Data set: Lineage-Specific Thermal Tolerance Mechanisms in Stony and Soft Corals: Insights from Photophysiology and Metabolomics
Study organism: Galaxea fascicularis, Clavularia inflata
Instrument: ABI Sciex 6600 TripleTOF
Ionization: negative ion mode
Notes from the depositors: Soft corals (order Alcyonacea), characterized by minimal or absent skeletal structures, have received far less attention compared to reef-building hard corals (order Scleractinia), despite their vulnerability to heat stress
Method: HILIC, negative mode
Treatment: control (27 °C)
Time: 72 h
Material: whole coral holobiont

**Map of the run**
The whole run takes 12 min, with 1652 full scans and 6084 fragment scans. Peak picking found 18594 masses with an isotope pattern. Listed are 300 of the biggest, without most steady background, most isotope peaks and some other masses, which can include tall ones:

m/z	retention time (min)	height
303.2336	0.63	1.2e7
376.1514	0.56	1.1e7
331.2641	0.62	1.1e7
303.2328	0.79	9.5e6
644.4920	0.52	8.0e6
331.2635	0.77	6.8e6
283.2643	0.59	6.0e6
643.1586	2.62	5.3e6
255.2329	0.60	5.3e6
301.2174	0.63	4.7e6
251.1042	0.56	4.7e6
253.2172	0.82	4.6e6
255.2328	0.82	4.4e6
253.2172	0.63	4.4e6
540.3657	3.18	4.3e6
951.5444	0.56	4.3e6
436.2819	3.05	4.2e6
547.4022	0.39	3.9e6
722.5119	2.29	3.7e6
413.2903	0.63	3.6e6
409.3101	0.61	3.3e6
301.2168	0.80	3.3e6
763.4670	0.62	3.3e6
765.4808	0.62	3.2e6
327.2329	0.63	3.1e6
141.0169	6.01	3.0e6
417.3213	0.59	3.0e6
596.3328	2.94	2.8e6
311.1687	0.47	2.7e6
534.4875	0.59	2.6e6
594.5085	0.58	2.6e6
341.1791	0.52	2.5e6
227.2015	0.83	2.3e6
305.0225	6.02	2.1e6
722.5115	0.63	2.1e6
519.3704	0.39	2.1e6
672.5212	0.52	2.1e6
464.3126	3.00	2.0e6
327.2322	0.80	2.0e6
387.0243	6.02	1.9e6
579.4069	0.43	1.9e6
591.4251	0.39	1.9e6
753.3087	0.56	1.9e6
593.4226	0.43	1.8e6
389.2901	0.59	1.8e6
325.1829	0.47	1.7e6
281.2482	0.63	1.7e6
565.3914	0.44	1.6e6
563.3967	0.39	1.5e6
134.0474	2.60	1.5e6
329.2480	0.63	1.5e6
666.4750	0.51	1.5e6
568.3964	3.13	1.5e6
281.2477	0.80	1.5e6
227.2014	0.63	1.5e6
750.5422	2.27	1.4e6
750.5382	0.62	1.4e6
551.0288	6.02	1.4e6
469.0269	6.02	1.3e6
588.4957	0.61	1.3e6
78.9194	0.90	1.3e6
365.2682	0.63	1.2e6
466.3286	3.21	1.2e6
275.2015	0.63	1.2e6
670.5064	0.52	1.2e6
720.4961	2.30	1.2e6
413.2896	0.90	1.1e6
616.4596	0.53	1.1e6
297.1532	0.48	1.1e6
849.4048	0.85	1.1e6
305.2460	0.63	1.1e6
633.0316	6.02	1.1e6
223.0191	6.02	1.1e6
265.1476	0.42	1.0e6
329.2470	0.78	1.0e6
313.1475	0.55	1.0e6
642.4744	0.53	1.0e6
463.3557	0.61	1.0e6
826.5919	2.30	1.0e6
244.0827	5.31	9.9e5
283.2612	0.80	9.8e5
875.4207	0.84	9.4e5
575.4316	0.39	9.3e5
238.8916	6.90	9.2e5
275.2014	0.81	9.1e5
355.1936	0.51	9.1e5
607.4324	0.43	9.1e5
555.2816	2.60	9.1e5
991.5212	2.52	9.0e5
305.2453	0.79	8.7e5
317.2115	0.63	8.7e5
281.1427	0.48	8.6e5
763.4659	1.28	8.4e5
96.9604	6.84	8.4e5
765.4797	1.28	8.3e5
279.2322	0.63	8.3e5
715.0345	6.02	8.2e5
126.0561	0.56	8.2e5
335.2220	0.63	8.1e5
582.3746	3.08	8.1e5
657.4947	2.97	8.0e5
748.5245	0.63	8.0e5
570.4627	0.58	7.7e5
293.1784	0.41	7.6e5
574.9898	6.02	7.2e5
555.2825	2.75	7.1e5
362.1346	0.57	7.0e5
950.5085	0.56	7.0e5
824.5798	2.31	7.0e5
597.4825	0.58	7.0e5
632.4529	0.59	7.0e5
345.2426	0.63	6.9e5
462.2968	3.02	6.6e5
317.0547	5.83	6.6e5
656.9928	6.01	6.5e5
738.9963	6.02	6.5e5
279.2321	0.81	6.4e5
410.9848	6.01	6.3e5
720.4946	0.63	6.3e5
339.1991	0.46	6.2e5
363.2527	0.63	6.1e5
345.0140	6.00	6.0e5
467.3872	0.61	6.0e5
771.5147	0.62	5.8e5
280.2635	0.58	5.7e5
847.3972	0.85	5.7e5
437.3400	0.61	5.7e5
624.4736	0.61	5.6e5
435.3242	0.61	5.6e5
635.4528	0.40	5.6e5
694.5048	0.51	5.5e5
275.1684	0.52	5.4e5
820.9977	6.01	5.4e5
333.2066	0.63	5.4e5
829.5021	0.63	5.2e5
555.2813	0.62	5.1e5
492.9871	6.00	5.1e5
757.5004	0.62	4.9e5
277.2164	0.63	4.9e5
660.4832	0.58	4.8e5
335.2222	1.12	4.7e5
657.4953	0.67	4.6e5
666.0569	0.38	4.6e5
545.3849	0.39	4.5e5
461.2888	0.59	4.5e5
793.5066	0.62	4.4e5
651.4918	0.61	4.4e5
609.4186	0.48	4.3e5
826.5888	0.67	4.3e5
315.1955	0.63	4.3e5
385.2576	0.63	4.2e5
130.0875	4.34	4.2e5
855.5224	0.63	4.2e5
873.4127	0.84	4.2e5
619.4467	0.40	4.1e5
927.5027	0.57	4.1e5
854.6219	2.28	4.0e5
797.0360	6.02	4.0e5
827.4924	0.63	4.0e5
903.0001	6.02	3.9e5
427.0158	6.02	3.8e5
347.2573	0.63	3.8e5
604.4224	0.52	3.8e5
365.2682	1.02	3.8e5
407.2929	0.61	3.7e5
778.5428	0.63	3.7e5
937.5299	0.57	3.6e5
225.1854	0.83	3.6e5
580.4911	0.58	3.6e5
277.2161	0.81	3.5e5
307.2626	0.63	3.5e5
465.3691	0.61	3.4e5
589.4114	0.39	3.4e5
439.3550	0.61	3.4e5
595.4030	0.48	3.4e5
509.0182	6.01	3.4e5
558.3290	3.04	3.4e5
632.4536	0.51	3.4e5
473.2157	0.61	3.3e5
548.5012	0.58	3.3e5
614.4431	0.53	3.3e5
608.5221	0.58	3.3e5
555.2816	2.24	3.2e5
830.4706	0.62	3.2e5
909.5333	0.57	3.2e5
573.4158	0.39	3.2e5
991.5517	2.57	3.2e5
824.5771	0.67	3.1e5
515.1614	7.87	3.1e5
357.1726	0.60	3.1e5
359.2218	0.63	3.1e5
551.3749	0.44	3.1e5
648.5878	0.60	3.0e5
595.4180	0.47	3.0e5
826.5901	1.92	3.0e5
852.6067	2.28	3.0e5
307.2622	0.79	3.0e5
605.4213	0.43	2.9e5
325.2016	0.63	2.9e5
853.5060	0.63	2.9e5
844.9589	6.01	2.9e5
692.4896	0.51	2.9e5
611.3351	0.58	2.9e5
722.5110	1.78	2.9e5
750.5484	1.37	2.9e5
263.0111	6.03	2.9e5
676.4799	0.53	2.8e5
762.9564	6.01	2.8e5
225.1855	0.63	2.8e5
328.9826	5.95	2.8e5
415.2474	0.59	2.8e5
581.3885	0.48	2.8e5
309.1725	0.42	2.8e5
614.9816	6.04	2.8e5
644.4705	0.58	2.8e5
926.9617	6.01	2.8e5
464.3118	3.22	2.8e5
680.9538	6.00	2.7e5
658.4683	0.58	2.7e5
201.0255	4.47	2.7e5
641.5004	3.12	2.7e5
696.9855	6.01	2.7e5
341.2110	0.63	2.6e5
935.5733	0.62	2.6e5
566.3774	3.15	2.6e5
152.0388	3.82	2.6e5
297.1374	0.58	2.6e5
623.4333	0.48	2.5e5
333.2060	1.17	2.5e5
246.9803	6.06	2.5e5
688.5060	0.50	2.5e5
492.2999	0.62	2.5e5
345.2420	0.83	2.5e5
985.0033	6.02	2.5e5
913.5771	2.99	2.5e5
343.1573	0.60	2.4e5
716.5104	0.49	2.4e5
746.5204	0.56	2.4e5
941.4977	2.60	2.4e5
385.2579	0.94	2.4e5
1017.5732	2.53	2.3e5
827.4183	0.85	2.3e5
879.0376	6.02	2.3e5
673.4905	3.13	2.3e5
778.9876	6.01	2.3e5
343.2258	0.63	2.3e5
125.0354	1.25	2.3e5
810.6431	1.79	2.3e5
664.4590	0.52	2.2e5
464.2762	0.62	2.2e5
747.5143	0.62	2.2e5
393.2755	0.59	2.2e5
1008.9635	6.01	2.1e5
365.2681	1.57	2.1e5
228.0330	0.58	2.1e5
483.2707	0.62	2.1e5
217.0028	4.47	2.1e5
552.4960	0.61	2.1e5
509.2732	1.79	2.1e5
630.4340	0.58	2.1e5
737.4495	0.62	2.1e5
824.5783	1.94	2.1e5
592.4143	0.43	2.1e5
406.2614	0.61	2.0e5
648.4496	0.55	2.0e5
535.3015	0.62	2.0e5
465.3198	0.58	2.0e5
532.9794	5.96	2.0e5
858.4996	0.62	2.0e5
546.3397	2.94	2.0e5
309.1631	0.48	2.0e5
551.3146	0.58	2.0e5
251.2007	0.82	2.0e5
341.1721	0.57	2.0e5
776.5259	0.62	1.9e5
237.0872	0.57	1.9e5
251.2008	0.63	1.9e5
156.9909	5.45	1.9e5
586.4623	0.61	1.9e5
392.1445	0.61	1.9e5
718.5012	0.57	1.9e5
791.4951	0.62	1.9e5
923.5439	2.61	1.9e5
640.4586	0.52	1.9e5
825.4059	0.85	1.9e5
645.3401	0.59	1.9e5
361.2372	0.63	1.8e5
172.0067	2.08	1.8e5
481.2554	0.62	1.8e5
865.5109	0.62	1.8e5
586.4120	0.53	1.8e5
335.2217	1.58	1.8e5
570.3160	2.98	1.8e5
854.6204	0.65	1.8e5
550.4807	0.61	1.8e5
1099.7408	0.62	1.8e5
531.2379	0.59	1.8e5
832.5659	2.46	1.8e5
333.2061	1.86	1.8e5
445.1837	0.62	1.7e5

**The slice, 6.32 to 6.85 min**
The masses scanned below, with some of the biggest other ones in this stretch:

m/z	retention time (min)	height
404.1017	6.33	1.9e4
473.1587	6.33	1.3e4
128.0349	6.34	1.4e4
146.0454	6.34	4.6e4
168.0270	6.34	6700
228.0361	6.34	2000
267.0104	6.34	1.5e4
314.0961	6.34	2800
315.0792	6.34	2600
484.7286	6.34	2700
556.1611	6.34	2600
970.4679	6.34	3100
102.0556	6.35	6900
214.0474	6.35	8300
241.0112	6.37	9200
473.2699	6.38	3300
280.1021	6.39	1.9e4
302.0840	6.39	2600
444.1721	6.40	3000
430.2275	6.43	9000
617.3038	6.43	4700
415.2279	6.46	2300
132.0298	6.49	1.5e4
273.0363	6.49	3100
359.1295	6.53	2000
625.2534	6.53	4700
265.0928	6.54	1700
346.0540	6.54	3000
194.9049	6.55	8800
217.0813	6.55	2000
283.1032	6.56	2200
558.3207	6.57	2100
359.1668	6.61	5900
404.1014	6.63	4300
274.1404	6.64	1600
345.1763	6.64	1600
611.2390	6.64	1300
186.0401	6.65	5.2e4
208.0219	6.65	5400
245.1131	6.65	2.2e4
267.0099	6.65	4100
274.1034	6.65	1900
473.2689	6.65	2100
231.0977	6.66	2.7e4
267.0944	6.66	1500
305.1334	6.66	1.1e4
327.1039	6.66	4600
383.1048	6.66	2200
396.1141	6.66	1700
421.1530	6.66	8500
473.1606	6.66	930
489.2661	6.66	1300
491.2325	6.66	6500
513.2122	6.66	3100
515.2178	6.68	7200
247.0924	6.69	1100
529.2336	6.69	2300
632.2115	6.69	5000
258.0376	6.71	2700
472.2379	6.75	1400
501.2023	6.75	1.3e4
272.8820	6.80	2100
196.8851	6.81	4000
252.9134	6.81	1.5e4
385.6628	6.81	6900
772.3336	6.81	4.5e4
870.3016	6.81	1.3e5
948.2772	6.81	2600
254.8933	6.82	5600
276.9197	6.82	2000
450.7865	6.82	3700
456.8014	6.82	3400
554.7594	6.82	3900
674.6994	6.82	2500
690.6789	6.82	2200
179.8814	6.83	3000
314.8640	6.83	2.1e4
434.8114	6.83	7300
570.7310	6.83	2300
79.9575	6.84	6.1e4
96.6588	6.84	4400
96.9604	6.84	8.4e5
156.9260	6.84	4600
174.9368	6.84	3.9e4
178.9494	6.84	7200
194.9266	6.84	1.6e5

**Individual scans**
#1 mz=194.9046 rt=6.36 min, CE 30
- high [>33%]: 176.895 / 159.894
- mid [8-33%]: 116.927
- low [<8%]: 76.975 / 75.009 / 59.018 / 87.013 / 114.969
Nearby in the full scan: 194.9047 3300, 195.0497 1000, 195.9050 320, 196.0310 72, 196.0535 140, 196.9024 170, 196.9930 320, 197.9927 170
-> Reads as inorganic or metal-containing ion. Confidence 0.80.

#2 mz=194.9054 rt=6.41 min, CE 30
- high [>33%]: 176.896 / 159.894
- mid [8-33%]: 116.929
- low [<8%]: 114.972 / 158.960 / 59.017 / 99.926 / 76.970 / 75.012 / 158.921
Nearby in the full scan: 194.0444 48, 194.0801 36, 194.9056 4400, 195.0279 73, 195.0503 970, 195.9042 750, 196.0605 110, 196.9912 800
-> Reads as inorganic or metal-containing ion. Confidence 0.80.

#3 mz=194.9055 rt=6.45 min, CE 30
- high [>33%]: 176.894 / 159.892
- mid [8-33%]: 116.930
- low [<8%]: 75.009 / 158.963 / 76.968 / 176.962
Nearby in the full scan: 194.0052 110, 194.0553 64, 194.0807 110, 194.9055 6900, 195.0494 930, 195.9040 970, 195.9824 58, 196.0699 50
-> Reads as inorganic or metal-containing ion. Confidence 0.80.

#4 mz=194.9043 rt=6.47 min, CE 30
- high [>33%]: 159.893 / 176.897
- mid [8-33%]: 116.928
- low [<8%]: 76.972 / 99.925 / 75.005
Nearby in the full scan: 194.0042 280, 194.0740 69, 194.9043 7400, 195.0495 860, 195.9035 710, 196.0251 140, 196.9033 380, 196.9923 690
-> Reads as inorganic or metal-containing ion. Confidence 0.80.

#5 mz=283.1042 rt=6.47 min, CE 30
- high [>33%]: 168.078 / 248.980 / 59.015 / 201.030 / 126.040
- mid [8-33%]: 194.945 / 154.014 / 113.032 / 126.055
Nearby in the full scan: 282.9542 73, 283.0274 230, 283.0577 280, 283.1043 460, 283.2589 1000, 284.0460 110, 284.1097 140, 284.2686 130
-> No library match. No formula scored well. Small ions: 154.014 C6H4NO4-, 59.015 C2H3O2-. The spectrum may be mixed.

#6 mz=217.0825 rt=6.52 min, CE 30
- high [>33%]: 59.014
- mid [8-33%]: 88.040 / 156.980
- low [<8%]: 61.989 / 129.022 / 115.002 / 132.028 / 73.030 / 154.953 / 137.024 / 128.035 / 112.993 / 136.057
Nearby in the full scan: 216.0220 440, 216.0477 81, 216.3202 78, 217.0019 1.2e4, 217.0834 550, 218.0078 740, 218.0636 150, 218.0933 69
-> Tentative composition C8H13N2O5-. Confidence 0.51. The spectrum may be mixed.
Ranked candidates for C8H14N2O5 [M-H]-:
CC(=O)OCC(NC(=O)C(C)N)C(=O)O (in silico): 0.13
something else: 0.87
Fragment ions:
88.040 C3H6NO2-
59.014 C2H3O2-

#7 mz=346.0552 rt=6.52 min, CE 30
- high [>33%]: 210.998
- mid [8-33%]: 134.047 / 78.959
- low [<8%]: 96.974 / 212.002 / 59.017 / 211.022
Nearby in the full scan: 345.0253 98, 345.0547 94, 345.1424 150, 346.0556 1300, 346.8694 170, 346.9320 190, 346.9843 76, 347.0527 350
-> The ion is C10H13N5O7P-.

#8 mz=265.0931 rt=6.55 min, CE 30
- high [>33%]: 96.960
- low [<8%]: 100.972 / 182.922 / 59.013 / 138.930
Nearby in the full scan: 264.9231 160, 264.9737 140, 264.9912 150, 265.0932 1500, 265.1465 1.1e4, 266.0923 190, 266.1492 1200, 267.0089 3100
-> The ion is C11H13N4O4-. Another ion of the same compound would help confirm this. Some main peaks are unassigned, so the spectrum may be mixed. The spectrum may be mixed.

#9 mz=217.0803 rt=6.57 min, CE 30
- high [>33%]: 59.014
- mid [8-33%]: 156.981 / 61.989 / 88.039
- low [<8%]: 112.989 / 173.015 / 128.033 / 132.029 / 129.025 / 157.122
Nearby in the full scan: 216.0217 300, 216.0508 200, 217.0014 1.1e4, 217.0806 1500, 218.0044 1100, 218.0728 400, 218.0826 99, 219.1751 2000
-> Tentative composition C8H13N2O5-. Confidence 0.51. The spectrum may be mixed.
Fragment ions:
88.039 C3H6NO2-
59.014 C2H3O2-

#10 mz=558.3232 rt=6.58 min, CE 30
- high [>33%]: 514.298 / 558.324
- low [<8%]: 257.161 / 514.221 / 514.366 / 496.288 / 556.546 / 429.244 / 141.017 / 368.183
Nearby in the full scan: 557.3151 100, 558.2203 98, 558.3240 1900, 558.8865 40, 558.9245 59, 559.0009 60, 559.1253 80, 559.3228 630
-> Tentative composition C24H44N7O8-. Confidence 0.55.
Fragment ions:
558.324 C24H44N7O8- (precursor)
514.298 C22H40N7O7- (C2H4O lost)
257.161 C11H21N4O3-

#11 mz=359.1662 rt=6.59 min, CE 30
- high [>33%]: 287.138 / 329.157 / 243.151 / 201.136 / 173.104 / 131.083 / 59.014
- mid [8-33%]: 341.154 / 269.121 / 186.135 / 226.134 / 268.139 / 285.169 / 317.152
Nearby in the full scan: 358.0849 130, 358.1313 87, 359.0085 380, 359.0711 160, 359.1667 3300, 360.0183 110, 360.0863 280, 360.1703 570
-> Ion C13H23N6O6-, likely [M-H]- of C13H24N6O6; structure open. This scan alone may not settle the call. Confidence 0.92.
Fragment ions:
329.157 C12H21N6O5- (CH2O lost)
269.121 C6H17N6O6- (C7H6 lost)
201.136 C8H17N4O2-
186.135 C7H16N5O-
173.104 C6H13N4O2-
131.083 C5H11N2O2-
59.014 C2H3O2-

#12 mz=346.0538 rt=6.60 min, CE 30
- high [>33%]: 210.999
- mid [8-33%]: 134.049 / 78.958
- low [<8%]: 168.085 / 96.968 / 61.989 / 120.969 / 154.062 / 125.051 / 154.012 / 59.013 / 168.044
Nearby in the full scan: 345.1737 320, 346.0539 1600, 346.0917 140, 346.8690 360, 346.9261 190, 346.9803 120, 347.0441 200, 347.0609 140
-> The ion is C10H13N5O7P-.

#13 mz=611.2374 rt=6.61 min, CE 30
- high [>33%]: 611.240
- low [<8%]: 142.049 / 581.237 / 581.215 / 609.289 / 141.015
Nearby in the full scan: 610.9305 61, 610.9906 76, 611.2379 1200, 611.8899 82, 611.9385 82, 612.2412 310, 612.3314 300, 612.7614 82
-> Ion C33H34F3N2O6-; neutral C33H35F3N2O6, RDBE 16; structure open.
Fragment ions:
611.240 C33H34F3N2O6- (precursor)
142.049 C4H7F3NO-

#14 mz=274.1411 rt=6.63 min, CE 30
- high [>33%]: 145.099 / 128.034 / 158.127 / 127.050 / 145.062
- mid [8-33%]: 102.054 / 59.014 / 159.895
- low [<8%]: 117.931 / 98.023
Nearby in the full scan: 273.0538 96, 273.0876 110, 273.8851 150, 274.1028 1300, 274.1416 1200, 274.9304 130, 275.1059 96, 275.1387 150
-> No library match. No formula scored well. Mass differences fit C5H7NO3 to 145.099. Small ions: 59.014 C2H3O2-. The spectrum may be mixed.

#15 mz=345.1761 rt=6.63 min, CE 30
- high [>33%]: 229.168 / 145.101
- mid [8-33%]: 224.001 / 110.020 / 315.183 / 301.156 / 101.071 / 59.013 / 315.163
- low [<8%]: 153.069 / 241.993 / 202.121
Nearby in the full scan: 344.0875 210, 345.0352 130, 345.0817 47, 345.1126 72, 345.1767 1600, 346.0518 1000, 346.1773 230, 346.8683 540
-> Tentative composition C14H25N4O6-. This scan alone may not settle the call.

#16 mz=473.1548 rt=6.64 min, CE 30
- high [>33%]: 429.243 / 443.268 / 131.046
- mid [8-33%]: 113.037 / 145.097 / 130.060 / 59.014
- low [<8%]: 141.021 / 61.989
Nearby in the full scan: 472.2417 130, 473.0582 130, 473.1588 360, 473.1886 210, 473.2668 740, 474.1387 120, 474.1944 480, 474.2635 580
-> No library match. No formula scored well. Small ions: 145.097 C6H13N2O2-, 59.014 C2H3O2-. The spectrum may be mixed.

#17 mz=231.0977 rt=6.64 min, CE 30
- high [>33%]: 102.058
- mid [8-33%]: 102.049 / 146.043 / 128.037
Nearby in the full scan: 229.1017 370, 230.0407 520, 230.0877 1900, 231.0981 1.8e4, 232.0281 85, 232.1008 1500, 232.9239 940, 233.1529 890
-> Tentative composition C9H15N2O5-. Some main peaks are unassigned, so the spectrum may be mixed.

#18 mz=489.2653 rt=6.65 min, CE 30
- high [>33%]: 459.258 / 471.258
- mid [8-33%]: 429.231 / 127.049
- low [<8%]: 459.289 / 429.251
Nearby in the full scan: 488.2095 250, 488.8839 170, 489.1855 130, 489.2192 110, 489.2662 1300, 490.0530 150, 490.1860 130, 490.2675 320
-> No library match. No formula scored well. Mass differences fit H2O to 471.258, CH2O to 459.258.

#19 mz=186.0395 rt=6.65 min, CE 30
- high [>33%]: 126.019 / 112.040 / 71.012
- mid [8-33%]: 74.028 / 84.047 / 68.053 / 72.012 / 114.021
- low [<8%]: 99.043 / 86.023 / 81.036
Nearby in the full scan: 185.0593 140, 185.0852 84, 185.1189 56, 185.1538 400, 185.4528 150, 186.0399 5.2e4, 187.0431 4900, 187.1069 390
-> Tentative composition C7H8NO5-. This scan alone may not settle the call. Confidence 0.72.
Fragment ions:
126.019 C5H4NO3- (C2H4O2 lost)
112.040 C5H6NO2- (C2H2O3 lost)

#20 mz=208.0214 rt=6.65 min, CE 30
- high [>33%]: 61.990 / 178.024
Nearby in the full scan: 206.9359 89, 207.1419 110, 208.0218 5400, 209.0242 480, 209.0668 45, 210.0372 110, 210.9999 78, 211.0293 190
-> Tentative composition C7H7NNaO5-. Another ion of the same compound would help confirm this.

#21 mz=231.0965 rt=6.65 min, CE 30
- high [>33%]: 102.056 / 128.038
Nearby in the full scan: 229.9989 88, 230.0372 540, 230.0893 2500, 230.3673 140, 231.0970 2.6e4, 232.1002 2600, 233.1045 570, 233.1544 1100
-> Ion C9H15N2O5-, likely [M-H]- of C9H16N2O5; structure open. This scan alone may not settle the call. Confidence 0.78.
Ranked candidates for C9H16N2O5 [M-H]-:
gamma-Glutamyl-2-aminobutyric acid, CCC(NC(=O)CCC(N)C(=O)O)C(=O)O: 0.33
gamma-Glutamyl-GABA, NC(CCC(=O)NCCCC(=O)O)C(=O)O: 0.08
2-(4-aminobutanoylamino)pentanedioic acid, NCCCC(=O)NC(CCC(=O)O)C(=O)O: 0.03
something else: 0.56
Fragment ions:
102.056 C4H8NO2-

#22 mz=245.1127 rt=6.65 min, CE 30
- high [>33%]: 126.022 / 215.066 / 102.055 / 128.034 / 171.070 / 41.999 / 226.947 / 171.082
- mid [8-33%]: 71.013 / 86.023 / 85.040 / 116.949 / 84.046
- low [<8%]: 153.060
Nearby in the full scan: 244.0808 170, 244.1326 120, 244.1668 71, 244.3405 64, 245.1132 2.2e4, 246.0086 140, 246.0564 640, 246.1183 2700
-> Elutes with scan 17, and the two masses fit one molecule, C8H14N2O3, as [M+HCOO]- there and [M+CH3COO]- here. That would make the ion C10H17N2O5-.
Ranked candidates for C10H18N2O5 [M-H]-:
2-[3-(ethylamino)propanoylamino]pentanedioic acid, CCNCCC(=O)NC(CCC(=O)O)C(=O)O: 0.08
Val-Glu, CC(C)C(N)C(=O)NC(CCC(=O)O)C(=O)O: 0.03
something else: 0.89
Fragment ions:
215.066 C8H11N2O5- (C2H6 lost)
128.034 C5H6NO3-
85.040 C3H5N2O-
84.046 C4H6NO-
71.013 C3H3O2-
41.999 CNO-

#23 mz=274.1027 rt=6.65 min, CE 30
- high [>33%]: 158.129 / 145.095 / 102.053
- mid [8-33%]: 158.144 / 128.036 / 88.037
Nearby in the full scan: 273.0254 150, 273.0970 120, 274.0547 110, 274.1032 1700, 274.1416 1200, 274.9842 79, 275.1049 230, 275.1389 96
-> The ion is C10H16N3O6-. This scan alone may not settle the call.

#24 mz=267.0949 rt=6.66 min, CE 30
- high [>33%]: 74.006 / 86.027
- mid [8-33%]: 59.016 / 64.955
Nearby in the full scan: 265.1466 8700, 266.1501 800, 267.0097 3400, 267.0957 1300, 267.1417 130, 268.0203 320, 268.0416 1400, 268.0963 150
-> Appears at about the same time as scan 22, and together they fit one molecule, C10H18N2O5, as [M-H]- there and [M+Na-2H]- here. So this ion is probably C10H16N2NaO5-.

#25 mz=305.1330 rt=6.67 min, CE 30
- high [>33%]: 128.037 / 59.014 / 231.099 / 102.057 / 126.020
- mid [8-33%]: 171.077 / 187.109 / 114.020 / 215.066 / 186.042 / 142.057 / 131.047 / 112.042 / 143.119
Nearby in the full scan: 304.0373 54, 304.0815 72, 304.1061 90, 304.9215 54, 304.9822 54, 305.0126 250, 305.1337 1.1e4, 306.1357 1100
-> Appears at about the same time as scan 22, and the two masses fit one molecule, C10H18N2O5, as [M-H]- there and [M+CH3COO]- here. Without that clue: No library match. No formula scored well. Small ions: 171.077 C7H11N2O3-, 102.057 C4H8NO2-, 59.014 C2H3O2-.

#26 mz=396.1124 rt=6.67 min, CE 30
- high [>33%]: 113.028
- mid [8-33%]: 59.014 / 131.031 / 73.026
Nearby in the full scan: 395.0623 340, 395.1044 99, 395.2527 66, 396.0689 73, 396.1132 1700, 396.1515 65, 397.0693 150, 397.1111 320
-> Ion C14H22NO12-, likely [M-H]- of C14H23NO12; structure open. Confidence 0.90.
Ranked candidates for C14H23NO12 [M-H]-:
beta-GlcpA-(1->3)-GalpNAc, CC(=O)NC1C(O)OC(CO)C(O)C1OC1OC(C(=O)O)C(O)C(O)C1O: 0.38
CC(=O)NC(C=O)C(OC1OC(C(=O)O)C(O)C(O)C1O)C(O)C(O)CO: 0.07
something else: 0.55
Fragment ions:
59.014 C2H3O2-

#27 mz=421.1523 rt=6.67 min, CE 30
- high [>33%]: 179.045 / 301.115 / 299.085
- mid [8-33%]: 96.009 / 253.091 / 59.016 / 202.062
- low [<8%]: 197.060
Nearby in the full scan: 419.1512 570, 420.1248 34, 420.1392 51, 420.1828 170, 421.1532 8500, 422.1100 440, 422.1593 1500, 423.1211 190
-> Tentative composition C15H25N4O10-. Confidence 0.53.
Fragment ions:
202.062 C10H8N3O2-
197.060 C13H9O2-
96.009 C4H2NO2-

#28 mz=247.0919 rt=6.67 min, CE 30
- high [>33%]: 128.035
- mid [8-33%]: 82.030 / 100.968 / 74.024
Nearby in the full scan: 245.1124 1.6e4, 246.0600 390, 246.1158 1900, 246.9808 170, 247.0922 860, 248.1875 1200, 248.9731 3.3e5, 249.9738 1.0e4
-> Tentative composition C9H15N2O6-. Confidence 0.62.
Ranked candidates for C9H16N2O6 [M-H]-:
gamma-glutamylthreonine, CC(O)C(NC(=O)CCC(N)C(=O)O)C(=O)O: 0.47
something else: 0.53
Fragment ions:
128.035 C5H6NO3-
82.030 C4H4NO-
74.024 C2H4NO2-

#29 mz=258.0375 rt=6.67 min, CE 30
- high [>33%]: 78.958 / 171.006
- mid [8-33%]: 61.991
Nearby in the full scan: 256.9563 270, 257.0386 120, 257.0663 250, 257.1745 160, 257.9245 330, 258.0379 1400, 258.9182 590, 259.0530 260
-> The ion is C6H13NO8P-. Confidence 1.00.
Fragment ions:
171.006 C3H8O6P- (C3H5NO2 lost)
78.958 O3P-

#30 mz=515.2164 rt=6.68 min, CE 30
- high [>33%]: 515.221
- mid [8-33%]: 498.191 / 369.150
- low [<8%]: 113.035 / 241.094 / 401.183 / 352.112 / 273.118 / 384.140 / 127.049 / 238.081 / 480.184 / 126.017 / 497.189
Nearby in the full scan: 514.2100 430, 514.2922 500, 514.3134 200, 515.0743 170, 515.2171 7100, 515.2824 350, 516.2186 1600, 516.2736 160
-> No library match. No formula scored well. Mass differences fit NH3 to 498.191. Small ions: 113.035 C4H5N2O2-.

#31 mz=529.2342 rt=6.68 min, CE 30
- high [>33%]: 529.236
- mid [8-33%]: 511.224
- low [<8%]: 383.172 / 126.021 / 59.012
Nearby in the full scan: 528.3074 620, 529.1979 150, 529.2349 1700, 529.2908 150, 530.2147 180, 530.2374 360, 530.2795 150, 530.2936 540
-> Tentative composition C20H33N8O9-. This scan alone may not settle the call. Confidence 0.72.
Fragment ions:
529.236 C20H33N8O9- (precursor)
511.224 C20H31N8O8- (H2O lost)

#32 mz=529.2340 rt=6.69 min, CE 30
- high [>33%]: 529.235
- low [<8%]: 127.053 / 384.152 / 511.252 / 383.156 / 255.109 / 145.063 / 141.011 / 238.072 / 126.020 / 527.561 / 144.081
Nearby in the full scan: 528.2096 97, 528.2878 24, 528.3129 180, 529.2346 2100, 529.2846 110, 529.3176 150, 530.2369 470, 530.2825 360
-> Tentative composition C20H33N8O9-. This scan alone may not settle the call.

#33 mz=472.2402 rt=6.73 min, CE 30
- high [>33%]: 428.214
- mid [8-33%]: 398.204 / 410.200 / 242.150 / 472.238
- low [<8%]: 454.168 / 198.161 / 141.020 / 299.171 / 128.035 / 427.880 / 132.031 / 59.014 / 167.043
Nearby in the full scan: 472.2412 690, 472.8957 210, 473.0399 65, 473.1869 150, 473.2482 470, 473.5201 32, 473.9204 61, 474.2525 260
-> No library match. No formula scored well.

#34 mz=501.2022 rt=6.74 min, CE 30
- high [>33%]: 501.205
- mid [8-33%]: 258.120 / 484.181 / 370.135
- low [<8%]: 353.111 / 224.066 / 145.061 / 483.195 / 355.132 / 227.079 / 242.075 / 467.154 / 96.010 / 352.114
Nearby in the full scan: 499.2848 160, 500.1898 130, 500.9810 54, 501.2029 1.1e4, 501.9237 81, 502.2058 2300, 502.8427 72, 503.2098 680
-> Tentatively NC(=O)CCC(NC(=O)C(CCC(N)=O)NC(=O)C(CC(N)=O)NC(=O)C(N)CC(N)=O)C(=O)O or a related isomer (C18H30N8O9, [M-H]-). Confidence 0.52.
Ranked candidates for C18H30N8O9 [M-H]-:
NC(=O)CCC(NC(=O)C(CCC(N)=O)NC(=O)C(CC(N)=O)NC(=O)C(N)CC(N)=O)C(=O)O: 0.37
something else: 0.63
Fragment ions:
501.205 C18H29N8O9- (precursor)
484.181 C18H26N7O9- (NH3 lost)
483.195 C18H27N8O8- (H2O lost)
355.132 C8H19N8O8-

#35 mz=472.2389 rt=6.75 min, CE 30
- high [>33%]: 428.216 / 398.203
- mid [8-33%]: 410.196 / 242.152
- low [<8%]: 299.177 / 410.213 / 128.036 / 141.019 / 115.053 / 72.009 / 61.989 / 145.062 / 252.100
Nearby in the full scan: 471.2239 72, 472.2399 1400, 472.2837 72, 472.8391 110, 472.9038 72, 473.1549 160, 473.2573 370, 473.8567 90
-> Tentative composition C20H34N5O8-. Confidence 0.85.
Fragment ions:
428.216 C18H30N5O7- (C2H4O lost)
410.196 C19H28N3O7- (CH6N2O lost)
398.203 C17H28N5O6- (C3H6O2 lost)
299.177 C18H23N2O2-

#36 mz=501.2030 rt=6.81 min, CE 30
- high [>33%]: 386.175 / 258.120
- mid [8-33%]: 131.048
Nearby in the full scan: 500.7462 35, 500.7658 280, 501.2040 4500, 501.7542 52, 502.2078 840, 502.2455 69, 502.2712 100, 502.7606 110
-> The ion is C18H29N8O9-. This scan alone may not settle the call.

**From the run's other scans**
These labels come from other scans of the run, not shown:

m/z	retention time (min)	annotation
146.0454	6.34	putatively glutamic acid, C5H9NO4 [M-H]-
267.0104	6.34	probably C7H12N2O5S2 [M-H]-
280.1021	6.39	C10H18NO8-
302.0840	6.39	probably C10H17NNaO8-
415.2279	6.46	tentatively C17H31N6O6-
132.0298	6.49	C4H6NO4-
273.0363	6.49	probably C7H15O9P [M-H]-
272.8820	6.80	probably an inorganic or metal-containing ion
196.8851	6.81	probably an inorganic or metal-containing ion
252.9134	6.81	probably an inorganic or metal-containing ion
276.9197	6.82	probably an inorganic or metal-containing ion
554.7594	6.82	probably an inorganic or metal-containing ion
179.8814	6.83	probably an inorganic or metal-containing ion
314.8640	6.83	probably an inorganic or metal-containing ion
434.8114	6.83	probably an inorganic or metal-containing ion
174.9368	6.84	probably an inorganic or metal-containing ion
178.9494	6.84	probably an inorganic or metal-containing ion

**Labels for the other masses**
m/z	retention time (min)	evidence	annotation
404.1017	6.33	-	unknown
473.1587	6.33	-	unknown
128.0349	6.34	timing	probably [M-H-H2O]- of the molecule that gives 146.0454 (putatively glutamic acid)
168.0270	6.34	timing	probably [M+Na-2H]- of the molecule that gives 146.0454 (putatively glutamic acid)
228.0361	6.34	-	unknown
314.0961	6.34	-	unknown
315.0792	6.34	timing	probably [2M+Na-2H]- of the molecule that gives 146.0454 (putatively glutamic acid)
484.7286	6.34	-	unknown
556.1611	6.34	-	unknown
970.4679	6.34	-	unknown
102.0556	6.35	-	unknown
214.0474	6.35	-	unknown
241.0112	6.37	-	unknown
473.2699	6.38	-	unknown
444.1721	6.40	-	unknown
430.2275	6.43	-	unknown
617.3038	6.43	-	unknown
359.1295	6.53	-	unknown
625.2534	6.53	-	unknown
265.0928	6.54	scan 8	probably C11H13N4O4- (the spectrum may be mixed)
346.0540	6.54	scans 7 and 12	probably C10H13N5O7P-
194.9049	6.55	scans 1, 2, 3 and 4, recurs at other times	probably an inorganic or metal-containing ion (perhaps background, or a peak's tail)
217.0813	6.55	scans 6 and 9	tentatively C8H13N2O5- (the spectrum may be mixed)
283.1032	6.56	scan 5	unknown
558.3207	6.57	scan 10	tentatively C24H44N7O8-
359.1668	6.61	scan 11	probably C13H24N6O6 [M-H]-
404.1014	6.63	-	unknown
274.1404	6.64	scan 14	unknown
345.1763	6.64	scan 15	tentatively C14H25N4O6-
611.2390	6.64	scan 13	C33H34F3N2O6-
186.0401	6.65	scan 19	tentatively C7H8NO5-
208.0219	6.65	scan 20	tentatively C7H7NNaO5-
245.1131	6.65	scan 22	probably C10H18N2O5 [M-H]-
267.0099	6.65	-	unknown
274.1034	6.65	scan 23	probably C10H16N3O6-
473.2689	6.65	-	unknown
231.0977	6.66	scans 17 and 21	probably C9H16N2O5 [M-H]-
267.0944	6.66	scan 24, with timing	probably [M+Na-2H]- of the molecule that gives 245.1131 (C10H18N2O5)
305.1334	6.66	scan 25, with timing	probably [M+CH3COO]- of the molecule that gives 245.1131 (C10H18N2O5)
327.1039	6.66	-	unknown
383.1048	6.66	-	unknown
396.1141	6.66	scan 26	probably C14H23NO12 [M-H]-
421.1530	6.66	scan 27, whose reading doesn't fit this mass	unknown
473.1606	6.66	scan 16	unknown
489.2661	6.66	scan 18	unknown
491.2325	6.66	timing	probably [2M-H]- of the molecule that gives 245.1131 (C10H18N2O5)
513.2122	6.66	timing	probably [2M+Na-2H]- of the molecule that gives 245.1131 (C10H18N2O5)
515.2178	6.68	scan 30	unknown
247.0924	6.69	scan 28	tentatively C9H15N2O6-
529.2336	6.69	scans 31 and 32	tentatively C20H33N8O9-
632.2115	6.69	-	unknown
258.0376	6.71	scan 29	C6H13NO8P-
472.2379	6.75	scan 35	tentatively C20H34N5O8-
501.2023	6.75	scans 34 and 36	tentatively NC(=O)CCC(NC(=O)C(CCC(N)=O)NC(=O)C(CC(N)=O)NC(=O)C(N)CC(N)=O)C(=O)O or an isomer, C18H30N8O9 [M-H]-
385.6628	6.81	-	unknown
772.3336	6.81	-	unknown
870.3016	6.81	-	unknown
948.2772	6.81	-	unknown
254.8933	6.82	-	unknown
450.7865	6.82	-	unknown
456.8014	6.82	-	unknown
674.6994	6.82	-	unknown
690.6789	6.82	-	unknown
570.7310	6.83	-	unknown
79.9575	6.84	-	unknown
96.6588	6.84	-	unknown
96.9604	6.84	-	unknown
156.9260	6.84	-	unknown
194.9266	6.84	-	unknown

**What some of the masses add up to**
- At 6.34 min, 4 masses probably come from one molecule, putatively glutamic acid (C5H9NO4): 146.0454 [M-H]-, 168.0270 [M+Na-2H]-, 128.0349 [M-H-H2O]- and 315.0792 [2M+Na-2H]-.
- At 6.65 min, 5 masses probably come from one molecule, C10H18N2O5: 245.1131 [M-H]-, 305.1334 [M+CH3COO]-, 267.0944 [M+Na-2H]-, 491.2325 [2M-H]- and 513.2122 [2M+Na-2H]-.